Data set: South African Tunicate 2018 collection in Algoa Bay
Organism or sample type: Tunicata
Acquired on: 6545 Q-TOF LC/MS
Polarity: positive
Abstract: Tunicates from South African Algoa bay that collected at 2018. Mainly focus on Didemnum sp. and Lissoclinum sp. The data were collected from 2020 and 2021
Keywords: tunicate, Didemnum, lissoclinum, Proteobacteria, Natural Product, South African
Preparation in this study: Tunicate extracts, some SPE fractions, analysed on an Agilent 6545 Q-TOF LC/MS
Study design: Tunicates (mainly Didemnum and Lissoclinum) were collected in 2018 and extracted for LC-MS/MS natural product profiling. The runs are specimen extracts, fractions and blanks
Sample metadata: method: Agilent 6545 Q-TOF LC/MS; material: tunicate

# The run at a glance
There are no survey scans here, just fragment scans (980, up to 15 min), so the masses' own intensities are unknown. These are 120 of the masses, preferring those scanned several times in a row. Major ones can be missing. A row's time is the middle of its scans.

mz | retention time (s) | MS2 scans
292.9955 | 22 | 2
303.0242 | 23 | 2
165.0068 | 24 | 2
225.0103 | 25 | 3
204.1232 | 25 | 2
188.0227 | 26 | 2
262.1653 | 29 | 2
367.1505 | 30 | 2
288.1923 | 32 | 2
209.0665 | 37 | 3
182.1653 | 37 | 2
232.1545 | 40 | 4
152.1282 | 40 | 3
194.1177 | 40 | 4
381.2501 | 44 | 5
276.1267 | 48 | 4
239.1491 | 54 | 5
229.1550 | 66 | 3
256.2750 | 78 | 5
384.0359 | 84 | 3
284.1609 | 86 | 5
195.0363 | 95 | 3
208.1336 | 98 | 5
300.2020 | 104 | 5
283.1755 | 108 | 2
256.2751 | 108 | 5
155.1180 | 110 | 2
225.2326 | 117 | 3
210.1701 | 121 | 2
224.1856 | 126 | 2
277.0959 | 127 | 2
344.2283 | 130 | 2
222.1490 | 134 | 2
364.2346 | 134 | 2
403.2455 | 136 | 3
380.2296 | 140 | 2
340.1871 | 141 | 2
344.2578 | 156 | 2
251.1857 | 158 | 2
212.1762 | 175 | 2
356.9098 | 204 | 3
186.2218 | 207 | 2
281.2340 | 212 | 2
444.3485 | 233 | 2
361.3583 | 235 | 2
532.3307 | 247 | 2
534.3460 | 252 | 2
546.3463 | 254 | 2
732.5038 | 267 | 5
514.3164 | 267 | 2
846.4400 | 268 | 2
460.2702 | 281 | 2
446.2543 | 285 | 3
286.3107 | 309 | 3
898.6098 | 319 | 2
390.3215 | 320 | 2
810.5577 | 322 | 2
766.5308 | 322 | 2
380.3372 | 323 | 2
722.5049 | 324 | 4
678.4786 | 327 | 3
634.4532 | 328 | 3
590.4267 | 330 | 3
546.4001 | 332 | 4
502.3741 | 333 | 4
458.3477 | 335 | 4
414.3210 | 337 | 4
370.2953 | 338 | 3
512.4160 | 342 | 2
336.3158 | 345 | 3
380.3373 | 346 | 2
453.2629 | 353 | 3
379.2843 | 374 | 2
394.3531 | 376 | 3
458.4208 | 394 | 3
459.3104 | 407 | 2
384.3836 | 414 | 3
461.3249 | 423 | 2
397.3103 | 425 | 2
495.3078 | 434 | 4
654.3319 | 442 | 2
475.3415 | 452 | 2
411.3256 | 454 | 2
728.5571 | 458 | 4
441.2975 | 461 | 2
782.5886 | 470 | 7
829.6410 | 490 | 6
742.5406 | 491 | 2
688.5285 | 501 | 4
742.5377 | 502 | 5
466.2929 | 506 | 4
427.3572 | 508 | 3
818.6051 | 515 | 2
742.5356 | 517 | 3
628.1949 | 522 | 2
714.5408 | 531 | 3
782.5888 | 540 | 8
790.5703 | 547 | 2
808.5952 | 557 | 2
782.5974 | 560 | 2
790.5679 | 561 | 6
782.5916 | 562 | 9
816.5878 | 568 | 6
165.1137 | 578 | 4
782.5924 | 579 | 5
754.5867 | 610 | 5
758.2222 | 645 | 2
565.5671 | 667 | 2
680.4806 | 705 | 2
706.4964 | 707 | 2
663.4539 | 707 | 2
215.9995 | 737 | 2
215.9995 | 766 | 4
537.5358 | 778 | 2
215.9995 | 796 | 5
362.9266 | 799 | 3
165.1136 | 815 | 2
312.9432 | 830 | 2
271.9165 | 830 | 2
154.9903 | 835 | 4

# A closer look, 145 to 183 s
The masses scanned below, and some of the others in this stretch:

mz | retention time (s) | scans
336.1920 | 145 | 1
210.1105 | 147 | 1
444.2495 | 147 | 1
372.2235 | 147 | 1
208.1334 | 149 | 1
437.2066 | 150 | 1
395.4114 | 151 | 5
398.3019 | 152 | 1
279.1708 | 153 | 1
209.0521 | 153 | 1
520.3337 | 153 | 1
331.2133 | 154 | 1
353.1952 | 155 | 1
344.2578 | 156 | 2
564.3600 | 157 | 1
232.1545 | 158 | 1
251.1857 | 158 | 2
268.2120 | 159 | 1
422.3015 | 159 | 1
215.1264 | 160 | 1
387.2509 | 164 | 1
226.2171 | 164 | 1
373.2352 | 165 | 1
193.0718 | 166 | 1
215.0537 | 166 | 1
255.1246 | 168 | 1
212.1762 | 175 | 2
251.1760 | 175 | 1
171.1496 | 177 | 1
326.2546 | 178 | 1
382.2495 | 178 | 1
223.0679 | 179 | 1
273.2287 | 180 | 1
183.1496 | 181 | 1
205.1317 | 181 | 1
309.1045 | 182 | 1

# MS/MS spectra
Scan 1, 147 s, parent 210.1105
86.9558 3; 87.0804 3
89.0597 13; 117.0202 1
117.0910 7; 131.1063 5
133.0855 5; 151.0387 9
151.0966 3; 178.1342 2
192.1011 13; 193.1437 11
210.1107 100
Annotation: The ion is C9H17NNaO3+. This ion alone may not settle the call.

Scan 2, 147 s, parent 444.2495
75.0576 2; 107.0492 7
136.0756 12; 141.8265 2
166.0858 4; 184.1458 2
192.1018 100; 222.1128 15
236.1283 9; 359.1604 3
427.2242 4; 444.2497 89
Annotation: Tentative formulas, best first: C24H34N3O5+ 0.75. If right, neutral C24H33N3O5, [M+H]+.

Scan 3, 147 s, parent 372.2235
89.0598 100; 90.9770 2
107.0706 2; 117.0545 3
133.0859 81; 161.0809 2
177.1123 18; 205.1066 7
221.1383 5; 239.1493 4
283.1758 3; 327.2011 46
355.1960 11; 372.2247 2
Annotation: Ion C15H34NO9+, likely [M+NH4]+ of C15H30O9; structure open. Confidence 0.95. Likely class: Carboxylic acids and derivatives.
Possible structures for C15H30O9 [M+NH4]+ (probability): 43% O=C(O)CCOCCOCCOCCOCCOCCOCCO; 9% COC(=O)COCCOCCOCCOCCOCCOCCO; 48% not listed

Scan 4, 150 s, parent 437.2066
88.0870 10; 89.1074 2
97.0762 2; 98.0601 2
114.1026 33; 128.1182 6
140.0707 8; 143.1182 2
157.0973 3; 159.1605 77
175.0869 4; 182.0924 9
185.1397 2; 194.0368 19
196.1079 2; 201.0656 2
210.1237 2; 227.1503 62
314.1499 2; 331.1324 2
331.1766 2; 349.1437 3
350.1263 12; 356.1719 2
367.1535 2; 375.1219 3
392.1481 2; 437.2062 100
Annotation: Small ions: 159.1605 C7H19N4+, 88.0870 C3H10N3+. Tentative formulas, best first: C17H33N4O7S+ 0.33.

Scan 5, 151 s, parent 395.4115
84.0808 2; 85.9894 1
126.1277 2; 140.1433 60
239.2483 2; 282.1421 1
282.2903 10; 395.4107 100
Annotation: Likely HALS: 61260-55-7, CC1(C)CC(NCCCCCCNC2CC(C)(C)NC(C)(C)C2)CC(C)(C)N1 (C24H50N4, [M+H]+). Confidence 0.74.
Possible structures for C24H50N4 [M+H]+ (probability): 74% HALS: 61260-55-7, CC1(C)CC(NCCCCCCNC2CC(C)(C)NC(C)(C)C2)CC(C)(C)N1; 5% CC1NC(C)(C)CC(NCCCCCCNC2CC(C)(C)NC(C)C2C)C1C; 21% not listed

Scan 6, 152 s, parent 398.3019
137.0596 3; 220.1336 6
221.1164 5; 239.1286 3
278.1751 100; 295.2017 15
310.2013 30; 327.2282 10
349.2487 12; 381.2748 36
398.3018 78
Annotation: Mass differences fit NH3 to 381.2748. Tentative composition C21H40N3O4+. Confidence 0.60.

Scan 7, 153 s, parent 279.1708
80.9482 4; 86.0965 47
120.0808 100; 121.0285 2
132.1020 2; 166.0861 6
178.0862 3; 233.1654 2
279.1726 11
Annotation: [M+H]+ of C15H22N2O3; a weak lead is H-Phe-Leu-OH, CC(C)CC(NC(=O)C(N)Cc1ccccc1)C(=O)O or something close to it. Confidence 0.54. Likely class: Carboxylic acids and derivatives.

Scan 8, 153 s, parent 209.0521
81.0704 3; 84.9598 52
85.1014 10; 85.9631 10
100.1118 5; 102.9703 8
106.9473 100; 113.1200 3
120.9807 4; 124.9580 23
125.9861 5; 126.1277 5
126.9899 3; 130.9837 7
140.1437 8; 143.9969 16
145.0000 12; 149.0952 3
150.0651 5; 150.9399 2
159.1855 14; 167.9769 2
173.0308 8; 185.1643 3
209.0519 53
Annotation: Unassigned.

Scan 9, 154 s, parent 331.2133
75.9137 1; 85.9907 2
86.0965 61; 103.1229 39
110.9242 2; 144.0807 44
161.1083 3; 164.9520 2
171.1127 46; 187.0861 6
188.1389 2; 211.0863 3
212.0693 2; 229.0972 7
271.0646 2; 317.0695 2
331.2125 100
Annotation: Small ions: 144.0807 C10H10N+, 103.1229 C5H15N2+, 86.0965 C5H12N+. Often a marker: 86.0965 (leucine or isoleucine immonium); isomers are possible. Tentative formulas, best first: C18H27N4O2+ 0.56. If right, neutral C18H26N4O2, [M+H]+.

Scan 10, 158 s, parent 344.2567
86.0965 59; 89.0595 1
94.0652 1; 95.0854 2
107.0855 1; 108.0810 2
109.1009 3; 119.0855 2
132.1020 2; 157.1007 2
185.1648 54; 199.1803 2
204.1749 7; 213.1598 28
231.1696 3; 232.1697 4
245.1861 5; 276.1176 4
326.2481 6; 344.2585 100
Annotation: Small ions: 86.0965 C5H12N+. Often a marker: 86.0965 (leucine or isoleucine immonium); isomers are possible. Tentative formulas, best first: C17H34N3O4+ 0.46.

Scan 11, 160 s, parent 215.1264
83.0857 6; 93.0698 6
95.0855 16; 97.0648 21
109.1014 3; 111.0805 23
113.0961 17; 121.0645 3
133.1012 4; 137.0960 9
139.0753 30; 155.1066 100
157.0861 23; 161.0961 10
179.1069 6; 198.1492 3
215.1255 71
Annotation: Small ions: 95.0855 C7H11+, 93.0698 C7H9+, 83.0857 C6H11+.

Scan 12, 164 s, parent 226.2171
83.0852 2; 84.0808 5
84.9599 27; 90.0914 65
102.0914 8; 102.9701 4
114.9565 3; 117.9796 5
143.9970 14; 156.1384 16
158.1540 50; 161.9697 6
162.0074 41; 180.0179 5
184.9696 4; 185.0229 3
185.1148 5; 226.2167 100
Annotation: Mass differences fit C5H8 to 158.1540. Tentative composition C14H28NO+. This spectrum alone may not be enough to confirm it. Confidence 0.77.

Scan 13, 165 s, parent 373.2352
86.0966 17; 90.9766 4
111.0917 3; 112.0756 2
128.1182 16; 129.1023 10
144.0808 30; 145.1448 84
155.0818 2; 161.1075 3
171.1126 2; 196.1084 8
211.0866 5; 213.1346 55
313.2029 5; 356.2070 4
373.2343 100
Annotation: Small ions: 145.1448 C6H17N4+, 144.0808 C10H10N+, 86.0966 C5H12N+. Often a marker: 86.0966 (leucine or isoleucine immonium); isomers are possible. Tentative formulas, best first: C19H29N6O2+ 0.41.

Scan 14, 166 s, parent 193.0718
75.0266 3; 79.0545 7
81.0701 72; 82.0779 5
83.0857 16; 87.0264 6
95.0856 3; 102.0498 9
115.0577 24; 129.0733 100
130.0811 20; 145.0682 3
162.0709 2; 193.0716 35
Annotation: Tentative composition C8H17OS2+. Confidence 0.73.

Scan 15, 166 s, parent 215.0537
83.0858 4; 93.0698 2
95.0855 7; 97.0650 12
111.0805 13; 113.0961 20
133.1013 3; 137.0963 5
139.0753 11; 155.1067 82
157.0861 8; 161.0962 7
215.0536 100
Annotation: Tentative composition C8H16NaOS2+. This ion alone may not settle the call.

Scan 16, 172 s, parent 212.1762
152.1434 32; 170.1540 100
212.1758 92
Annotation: Ion C11H22N3O+, likely [M+H]+ of C11H21N3O; structure open. Confidence 0.82.

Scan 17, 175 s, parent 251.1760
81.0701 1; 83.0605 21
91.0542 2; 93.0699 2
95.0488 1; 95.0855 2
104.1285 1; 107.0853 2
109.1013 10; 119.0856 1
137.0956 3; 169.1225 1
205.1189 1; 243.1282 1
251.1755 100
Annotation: Tentative composition C14H23N2O2+. Confidence 0.88.
Possible structures for C14H22N2O2 [M+H]+ (probability): 34% CC1CC(C)CC(O)(Cc2nc(C3CC3)no2)C1; 13% Ornilactam A, CC(C)CC=CC=CC(=O)NC1CCCNC1=O; 53% not listed

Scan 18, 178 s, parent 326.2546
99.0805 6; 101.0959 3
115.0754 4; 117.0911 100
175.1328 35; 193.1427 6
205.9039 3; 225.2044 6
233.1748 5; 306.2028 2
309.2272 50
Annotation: Mass differences fit NH3 to 309.2272. [M+NH4]+ of C15H32O6; a weak lead is PPG (5), CC(O)COC(C)COC(C)COC(C)COC(C)CO or something close to it. Confidence 0.57. Likely class: Organooxygen compounds.
Possible structures for C15H32O6 [M+NH4]+ (probability): 33% PPG (5), CC(O)COC(C)COC(C)COC(C)COC(C)CO; 22% OCCCOCCCOCCCOCCCOCCCO; 6% CC(O)COCC(C)OCC(C)OCC(C)OCC(C)O (in silico); 4% CC(O)COC(C)COCC(C)OCC(C)OCC(C)O; 3% CC(O)COCC(C)OC(C)COCC(C)OC(C)CO; 32% not listed

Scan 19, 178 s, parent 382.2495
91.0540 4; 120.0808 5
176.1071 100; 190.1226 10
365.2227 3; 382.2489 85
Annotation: C23H32N3O2+ fits the precursor's mass; [M+H]+ of C23H31N3O2. Structure not assigned.

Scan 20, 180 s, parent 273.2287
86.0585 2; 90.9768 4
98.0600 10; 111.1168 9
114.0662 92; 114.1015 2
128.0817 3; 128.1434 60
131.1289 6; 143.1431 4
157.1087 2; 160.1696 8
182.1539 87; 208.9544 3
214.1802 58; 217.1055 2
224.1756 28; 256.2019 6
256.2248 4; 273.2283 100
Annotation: Ion C13H29N4O2+, likely [M+H]+ of C13H28N4O2; structure open. Confidence 0.78.

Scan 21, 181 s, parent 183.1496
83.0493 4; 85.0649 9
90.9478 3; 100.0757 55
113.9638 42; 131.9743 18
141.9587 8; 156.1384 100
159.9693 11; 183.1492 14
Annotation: Ion C10H19N2O+, likely [M+H]+ of C10H18N2O; structure open. Confidence 0.95.

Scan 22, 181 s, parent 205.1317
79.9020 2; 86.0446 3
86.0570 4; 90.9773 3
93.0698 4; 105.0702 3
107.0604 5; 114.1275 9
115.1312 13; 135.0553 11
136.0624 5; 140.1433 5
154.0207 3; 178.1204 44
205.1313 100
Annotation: Comes out with scan 21, and together they fit one molecule, C10H18N2O, as [M+H]+ there and [M+Na]+ here. That would make the ion C10H18N2NaO+.

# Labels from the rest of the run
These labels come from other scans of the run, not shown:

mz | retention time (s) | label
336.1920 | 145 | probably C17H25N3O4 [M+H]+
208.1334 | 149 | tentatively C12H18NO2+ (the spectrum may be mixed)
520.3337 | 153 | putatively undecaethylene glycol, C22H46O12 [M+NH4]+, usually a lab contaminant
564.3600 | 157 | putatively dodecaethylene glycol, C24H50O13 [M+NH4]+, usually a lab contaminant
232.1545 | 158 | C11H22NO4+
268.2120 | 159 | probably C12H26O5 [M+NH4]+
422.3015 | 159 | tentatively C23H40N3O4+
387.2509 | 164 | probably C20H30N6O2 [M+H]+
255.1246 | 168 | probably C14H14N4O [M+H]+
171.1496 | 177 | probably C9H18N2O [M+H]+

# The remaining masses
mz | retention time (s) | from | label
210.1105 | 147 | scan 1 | probably C9H17NNaO3+
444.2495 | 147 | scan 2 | unlabelled
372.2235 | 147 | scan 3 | probably C15H30O9 [M+NH4]+
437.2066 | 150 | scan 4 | unlabelled
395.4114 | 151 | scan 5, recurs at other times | likely HALS: 61260-55-7, C24H50N4 [M+H]+, usually a lab contaminant (perhaps background, or a peak's tail)
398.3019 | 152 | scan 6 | tentatively C21H40N3O4+
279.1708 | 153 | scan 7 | tentatively H-Phe-Leu-OH or an isomer, C15H22N2O3 [M+H]+
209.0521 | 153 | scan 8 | unlabelled
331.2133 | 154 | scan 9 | unlabelled
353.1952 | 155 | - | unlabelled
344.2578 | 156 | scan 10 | unlabelled
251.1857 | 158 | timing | probably [M+H]+ of the molecule that gives 268.2120 (C12H26O5)
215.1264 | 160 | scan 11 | unlabelled
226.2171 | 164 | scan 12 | tentatively C14H28NO+
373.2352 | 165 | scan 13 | unlabelled
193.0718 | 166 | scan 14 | tentatively C8H17OS2+
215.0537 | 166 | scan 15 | tentatively C8H16NaOS2+
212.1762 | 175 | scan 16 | probably C11H21N3O [M+H]+
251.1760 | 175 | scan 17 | tentatively C14H23N2O2+
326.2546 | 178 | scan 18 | tentatively PPG (5) or an isomer, C15H32O6 [M+NH4]+, usually a lab contaminant
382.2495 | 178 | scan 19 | probably C23H31N3O2 [M+H]+
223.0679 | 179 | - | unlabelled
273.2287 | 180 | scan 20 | probably C13H28N4O2 [M+H]+
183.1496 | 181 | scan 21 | probably C10H18N2O [M+H]+
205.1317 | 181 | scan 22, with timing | probably [M+Na]+ of the molecule that gives 183.1496 (C10H18N2O)
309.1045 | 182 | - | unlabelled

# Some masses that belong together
- At 159 s, 2 masses probably come from one molecule, C12H26O5: 268.2120 [M+NH4]+ and 251.1857 [M+H]+.
- At 181 s, 2 masses probably come from one molecule, C10H18N2O: 183.1496 [M+H]+ and 205.1317 [M+Na]+.